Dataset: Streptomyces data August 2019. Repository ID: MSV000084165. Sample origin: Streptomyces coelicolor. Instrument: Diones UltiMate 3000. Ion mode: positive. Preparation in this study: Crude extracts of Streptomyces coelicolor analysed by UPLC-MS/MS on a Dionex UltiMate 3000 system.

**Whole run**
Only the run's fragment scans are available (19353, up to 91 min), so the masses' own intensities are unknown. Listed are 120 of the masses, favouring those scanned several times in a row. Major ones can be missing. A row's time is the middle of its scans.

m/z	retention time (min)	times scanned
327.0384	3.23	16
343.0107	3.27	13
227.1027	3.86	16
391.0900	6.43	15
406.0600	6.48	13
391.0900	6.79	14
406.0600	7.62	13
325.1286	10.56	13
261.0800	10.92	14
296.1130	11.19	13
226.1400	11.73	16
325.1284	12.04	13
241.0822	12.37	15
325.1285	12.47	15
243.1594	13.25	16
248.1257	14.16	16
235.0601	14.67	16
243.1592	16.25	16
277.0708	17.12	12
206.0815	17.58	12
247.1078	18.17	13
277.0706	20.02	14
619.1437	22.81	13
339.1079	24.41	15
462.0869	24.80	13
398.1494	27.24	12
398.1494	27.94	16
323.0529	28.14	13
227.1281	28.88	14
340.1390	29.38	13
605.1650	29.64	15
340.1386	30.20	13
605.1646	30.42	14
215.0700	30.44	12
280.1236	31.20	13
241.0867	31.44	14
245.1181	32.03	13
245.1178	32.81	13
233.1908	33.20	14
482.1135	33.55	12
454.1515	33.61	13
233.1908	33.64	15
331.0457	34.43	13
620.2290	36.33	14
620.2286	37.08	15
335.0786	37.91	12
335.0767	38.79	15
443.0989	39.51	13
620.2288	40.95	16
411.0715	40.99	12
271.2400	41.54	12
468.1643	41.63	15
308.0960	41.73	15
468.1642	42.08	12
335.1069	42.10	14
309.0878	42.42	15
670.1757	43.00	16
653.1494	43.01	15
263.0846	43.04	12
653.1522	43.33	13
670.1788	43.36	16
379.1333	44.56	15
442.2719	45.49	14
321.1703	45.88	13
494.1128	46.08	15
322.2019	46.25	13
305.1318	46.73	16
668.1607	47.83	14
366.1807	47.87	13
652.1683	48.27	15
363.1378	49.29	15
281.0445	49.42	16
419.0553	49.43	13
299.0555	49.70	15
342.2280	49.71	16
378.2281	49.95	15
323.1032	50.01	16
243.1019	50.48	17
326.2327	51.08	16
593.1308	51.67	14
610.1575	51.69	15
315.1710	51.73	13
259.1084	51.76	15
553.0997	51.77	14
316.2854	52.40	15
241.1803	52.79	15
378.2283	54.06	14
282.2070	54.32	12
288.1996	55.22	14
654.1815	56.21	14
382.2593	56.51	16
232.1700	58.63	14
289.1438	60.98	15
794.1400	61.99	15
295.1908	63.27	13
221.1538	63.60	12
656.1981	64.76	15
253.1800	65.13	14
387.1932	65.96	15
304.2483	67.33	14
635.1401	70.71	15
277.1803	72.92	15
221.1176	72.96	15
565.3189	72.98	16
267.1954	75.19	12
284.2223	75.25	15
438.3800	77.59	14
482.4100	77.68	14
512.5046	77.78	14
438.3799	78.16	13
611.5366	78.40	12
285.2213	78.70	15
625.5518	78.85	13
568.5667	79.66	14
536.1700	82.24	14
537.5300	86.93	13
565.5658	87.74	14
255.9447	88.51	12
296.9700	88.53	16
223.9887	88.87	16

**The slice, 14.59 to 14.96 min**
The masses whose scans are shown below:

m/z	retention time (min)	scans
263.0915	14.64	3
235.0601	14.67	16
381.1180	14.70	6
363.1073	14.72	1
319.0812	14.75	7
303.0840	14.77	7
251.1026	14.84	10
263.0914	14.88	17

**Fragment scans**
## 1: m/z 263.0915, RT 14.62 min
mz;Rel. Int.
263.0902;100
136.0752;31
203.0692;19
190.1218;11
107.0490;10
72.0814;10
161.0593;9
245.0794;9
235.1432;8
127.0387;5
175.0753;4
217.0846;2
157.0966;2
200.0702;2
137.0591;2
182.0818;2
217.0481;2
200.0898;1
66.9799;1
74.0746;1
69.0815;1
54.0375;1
Ion formula probably C14H15O5+.

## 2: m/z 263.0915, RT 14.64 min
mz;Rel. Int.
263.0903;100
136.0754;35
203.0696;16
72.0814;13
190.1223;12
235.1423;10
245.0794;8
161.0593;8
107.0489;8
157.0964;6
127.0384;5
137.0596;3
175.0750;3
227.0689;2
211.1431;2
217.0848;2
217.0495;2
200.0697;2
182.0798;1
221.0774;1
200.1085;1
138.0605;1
Ion formula probably C14H15O5+.

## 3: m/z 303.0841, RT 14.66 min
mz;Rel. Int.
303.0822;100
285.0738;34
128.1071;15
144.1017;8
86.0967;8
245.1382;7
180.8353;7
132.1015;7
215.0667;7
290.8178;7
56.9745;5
Mass differences fit H2O to 285.0738. By mass alone: 144.1017 C7H14NO2+, 128.1071 C7H14NO+, 86.0967 C5H12N+. Often a marker: 86.0967 (leucine or isoleucine immonium); isomers are possible.

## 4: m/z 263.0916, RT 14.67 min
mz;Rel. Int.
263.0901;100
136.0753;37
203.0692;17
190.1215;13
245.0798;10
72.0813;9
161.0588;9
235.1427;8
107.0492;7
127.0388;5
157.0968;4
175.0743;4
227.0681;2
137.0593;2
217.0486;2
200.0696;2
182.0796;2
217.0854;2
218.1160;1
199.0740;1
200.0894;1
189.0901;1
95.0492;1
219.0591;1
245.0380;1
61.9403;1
Ion formula probably C14H15O5+.

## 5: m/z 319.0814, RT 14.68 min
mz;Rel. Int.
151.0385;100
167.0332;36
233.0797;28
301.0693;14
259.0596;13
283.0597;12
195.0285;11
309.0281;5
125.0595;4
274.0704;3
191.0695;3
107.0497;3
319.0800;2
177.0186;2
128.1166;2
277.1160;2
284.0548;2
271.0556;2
Likely SEK-4b, Cc1cc(O)cc2c1C(=O)CC(O)(Cc1cc(O)cc(=O)o1)O2 (C16H14O7, [M+H]+).
Peak assignments:
- m/z 125.0595 C7H9O2+
- m/z 151.0385 C8H7O3+
- m/z 167.0332 C8H7O4+
- m/z 195.0285 C9H7O5+
- m/z 233.0797 C13H13O4+ loss of C3H2O3
- m/z 259.0596 C14H11O5+ loss of C2H4O2
- m/z 283.0597 C16H11O5+ loss of 2 H2O
- m/z 301.0693 C16H13O6+ loss of H2O
- m/z 319.0800 C16H15O7+ (precursor)
Possible structures for C16H14O7 [M+H]+ (probability):
- SEK-4b, Cc1cc(O)cc2c1C(=O)CC(O)(Cc1cc(O)cc(=O)o1)O2 77%
- Cc1cc(O)cc2oc(CC(=O)CC(=O)CC(=O)O)cc(=O)c12 4%
- not listed 19%

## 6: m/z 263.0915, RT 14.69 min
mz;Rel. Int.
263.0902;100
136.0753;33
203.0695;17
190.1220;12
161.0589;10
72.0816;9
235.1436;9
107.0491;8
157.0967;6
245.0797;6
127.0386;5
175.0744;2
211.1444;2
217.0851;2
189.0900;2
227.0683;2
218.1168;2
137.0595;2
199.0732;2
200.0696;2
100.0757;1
Ion formula probably C14H15O5+.

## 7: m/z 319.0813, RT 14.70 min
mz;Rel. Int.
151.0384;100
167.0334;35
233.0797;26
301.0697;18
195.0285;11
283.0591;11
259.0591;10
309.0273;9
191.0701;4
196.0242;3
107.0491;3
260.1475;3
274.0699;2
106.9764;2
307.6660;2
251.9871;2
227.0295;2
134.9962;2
Likely SEK-4b, Cc1cc(O)cc2c1C(=O)CC(O)(Cc1cc(O)cc(=O)o1)O2 (C16H14O7, [M+H]+).
Peak assignments:
- m/z 151.0384 C8H7O3+
- m/z 167.0334 C8H7O4+
- m/z 191.0701 C11H11O3+
- m/z 195.0285 C9H7O5+
- m/z 233.0797 C13H13O4+ loss of C3H2O3
- m/z 259.0591 C14H11O5+ loss of C2H4O2
- m/z 283.0591 C16H11O5+ loss of 2 H2O
- m/z 301.0697 C16H13O6+ loss of H2O
Possible structures for C16H14O7 [M+H]+ (probability):
- SEK-4b, Cc1cc(O)cc2c1C(=O)CC(O)(Cc1cc(O)cc(=O)o1)O2 77%
- Cc1cc(O)cc2oc(CC(=O)CC(=O)CC(=O)O)cc(=O)c12 4%
- not listed 19%

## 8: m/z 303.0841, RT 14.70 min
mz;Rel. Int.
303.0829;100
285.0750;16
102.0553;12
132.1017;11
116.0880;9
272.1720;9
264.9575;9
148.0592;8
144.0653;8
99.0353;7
Ion formula probably C14H16NaO6+. This ion alone may not settle the call.

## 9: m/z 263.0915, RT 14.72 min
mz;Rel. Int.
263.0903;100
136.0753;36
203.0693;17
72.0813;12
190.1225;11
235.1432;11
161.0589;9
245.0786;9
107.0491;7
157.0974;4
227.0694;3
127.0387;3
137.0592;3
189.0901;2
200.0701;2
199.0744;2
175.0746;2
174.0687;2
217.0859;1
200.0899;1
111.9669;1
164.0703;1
Ion formula probably C14H15O5+.

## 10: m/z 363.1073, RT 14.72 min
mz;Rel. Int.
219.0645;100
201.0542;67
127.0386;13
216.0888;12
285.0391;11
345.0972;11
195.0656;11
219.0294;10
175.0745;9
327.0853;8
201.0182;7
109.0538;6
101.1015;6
Ion formula probably C18H19O8+.
Peak assignments:
- m/z 127.0386 C6H7O3+
- m/z 175.0745 C11H11O2+
- m/z 195.0656 C10H11O4+
- m/z 201.0542 C12H9O3+
- m/z 219.0294 C11H7O5+
- m/z 219.0645 C12H11O4+
- m/z 285.0391 C15H9O6+
- m/z 327.0853 C18H15O6+ loss of 2 H2O
- m/z 345.0972 C18H17O7+ loss of H2O

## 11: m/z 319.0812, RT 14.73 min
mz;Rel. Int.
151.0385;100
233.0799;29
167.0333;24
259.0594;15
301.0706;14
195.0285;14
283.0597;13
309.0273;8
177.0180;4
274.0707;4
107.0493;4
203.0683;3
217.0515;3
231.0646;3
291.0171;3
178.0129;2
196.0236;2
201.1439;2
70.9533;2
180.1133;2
Likely SEK-4b, Cc1cc(O)cc2c1C(=O)CC(O)(Cc1cc(O)cc(=O)o1)O2 (C16H14O7, [M+H]+).
Peak assignments:
- m/z 151.0385 C8H7O3+
- m/z 167.0333 C8H7O4+
- m/z 177.0180 C9H5O4+
- m/z 195.0285 C9H7O5+
- m/z 233.0799 C13H13O4+ loss of C3H2O3
- m/z 259.0594 C14H11O5+ loss of C2H4O2
- m/z 283.0597 C16H11O5+ loss of 2 H2O
- m/z 301.0706 C16H13O6+ loss of H2O
Possible structures for C16H14O7 [M+H]+ (probability):
- SEK-4b, Cc1cc(O)cc2c1C(=O)CC(O)(Cc1cc(O)cc(=O)o1)O2 77%
- Cc1cc(O)cc2oc(CC(=O)CC(=O)CC(=O)O)cc(=O)c12 4%
- not listed 19%

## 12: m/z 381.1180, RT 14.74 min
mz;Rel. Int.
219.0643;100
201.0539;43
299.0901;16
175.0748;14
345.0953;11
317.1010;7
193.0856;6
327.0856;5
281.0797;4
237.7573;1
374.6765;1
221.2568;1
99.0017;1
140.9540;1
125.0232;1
Ion formula probably C18H21O9+.
Peak assignments:
- m/z 175.0748 C11H11O2+
- m/z 193.0856 C11H13O3+
- m/z 201.0539 C12H9O3+
- m/z 219.0643 C12H11O4+
- m/z 281.0797 C17H13O4+
- m/z 299.0901 C17H15O5+
- m/z 317.1010 C17H17O6+ loss of CH2O2 + H2O
- m/z 327.0856 C18H15O6+ loss of 3 H2O
- m/z 345.0953 C18H17O7+ loss of 2 H2O

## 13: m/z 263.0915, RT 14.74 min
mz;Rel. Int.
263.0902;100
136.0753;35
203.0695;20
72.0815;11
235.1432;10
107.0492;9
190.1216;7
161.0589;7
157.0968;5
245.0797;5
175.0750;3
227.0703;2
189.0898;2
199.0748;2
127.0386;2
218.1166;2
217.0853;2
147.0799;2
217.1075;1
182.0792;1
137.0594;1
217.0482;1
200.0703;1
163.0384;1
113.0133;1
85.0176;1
Ion formula probably C14H15O5+.

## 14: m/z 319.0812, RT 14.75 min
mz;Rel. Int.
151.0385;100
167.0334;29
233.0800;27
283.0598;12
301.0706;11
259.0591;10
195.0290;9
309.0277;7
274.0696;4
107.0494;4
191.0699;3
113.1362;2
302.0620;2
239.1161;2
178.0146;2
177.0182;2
Likely Octoketide 4b, Cc1cc(O)cc2c1C(=O)CC(O)(Cc1cc(=O)cc(O)o1)O2 (C16H14O7, [M+H]+).
Peak assignments:
- m/z 151.0385 C8H7O3+
- m/z 167.0334 C8H7O4+
- m/z 195.0290 C9H7O5+
- m/z 233.0800 C13H13O4+ loss of C3H2O3
- m/z 259.0591 C14H11O5+ loss of C2H4O2
- m/z 283.0598 C16H11O5+ loss of 2 H2O
- m/z 301.0706 C16H13O6+ loss of H2O
Possible structures for C16H14O7 [M+H]+ (probability):
- Octoketide 4b, Cc1cc(O)cc2c1C(=O)CC(O)(Cc1cc(=O)cc(O)o1)O2 78%
- Lecanoric Acid, Cc1cc(OC(=O)c2c(C)cc(O)cc2O)cc(O)c1C(=O)O 5%
- not listed 17%

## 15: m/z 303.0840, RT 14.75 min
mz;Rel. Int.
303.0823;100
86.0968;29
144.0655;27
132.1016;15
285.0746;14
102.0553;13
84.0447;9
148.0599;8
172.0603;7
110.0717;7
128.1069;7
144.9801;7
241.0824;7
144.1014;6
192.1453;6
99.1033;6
By mass alone: 144.0655 C6H10NO3+, 128.1069 C7H14NO+, 102.0553 C4H8NO2+, 86.0968 C5H12N+, 84.0447 C4H6NO+. Often a marker: 86.0968 (leucine or isoleucine immonium), 84.0447 (glutamate or glutamine fragment); isomers are possible. Candidate ion formulas, none certain: C11H15N2O8+, score 0.21.

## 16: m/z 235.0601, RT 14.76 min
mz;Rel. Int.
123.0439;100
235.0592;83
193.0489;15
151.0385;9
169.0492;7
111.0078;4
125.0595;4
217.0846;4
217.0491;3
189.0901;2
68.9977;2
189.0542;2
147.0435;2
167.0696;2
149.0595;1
Ion C12H11O5+, likely [M+H]+ of C12H10O5; structure open.
Peak assignments:
- m/z 111.0078 C5H3O3+
- m/z 123.0439 C7H7O2+
- m/z 151.0385 C8H7O3+ loss of C4H4O2
- m/z 169.0492 C8H9O4+ loss of C4H2O
- m/z 193.0489 C10H9O4+ loss of C2H2O
- m/z 235.0592 C12H11O5+ (precursor)
Possible structures for C12H10O5 [M+H]+ (probability):
- 6-[(3,5-dihydroxyphenyl)methyl]-4-hydroxypyran-2-one, O=c1cc(O)cc(Cc2cc(O)cc(O)c2)o1 34%
- 6-(2,4-dihydroxy-6-methylphenyl)-4-hydroxypyran-2-one, Cc1cc(O)cc(O)c1-c1cc(O)cc(=O)o1 17%
- Phloroglucide, Oc1cc(O)cc(-c2c(O)cc(O)cc2O)c1 15%
- not listed 34%

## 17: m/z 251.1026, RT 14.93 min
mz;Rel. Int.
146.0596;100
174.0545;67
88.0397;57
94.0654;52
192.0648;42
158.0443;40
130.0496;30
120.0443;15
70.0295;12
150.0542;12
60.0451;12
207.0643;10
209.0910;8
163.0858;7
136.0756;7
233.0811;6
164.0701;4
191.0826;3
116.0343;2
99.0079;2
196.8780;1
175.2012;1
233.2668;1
[M+H]+ of C12H14N2O4; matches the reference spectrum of CC(=O)NC(CC(=O)c1ccccc1N)C(=O)O.
Peak assignments:
- m/z 60.0451 C2H6NO+
- m/z 70.0295 C3H4NO+
- m/z 88.0397 C3H6NO2+
- m/z 94.0654 C6H8N+
- m/z 99.0079 C4H3O3+
- m/z 116.0343 C4H6NO3+
- m/z 120.0443 C7H6NO+
- m/z 130.0496 C5H8NO3+
- m/z 136.0756 C8H10NO+
- m/z 146.0596 C9H8NO+
- m/z 150.0542 C8H8NO2+
- m/z 158.0443 C6H8NO4+ loss of C6H7N
- m/z 163.0858 C9H11N2O+ loss of C3H4O3
- m/z 164.0701 C9H10NO2+ loss of C3H5NO2
- m/z 174.0545 C10H8NO2+ loss of C2H7NO2
- m/z 192.0648 C10H10NO3+ loss of C2H5NO
- m/z 209.0910 C10H13N2O3+ loss of C2H2O

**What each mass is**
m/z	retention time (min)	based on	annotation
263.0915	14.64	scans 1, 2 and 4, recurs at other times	tentatively C14H15O5+ (perhaps background, or a peak's tail)
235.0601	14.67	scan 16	probably C12H10O5 [M+H]+
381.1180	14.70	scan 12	tentatively C18H21O9+
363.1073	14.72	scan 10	tentatively C18H19O8+
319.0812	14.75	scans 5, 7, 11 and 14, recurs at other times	likely SEK-4b, C16H14O7 [M+H]+ (perhaps background, or a peak's tail)
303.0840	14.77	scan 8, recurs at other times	tentatively C14H16NaO6+ (perhaps background, or a peak's tail)
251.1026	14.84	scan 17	putatively CC(=O)NC(CC(=O)c1ccccc1N)C(=O)O, C12H14N2O4 [M+H]+
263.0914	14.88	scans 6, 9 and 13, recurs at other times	tentatively C14H15O5+ (perhaps background, or a peak's tail)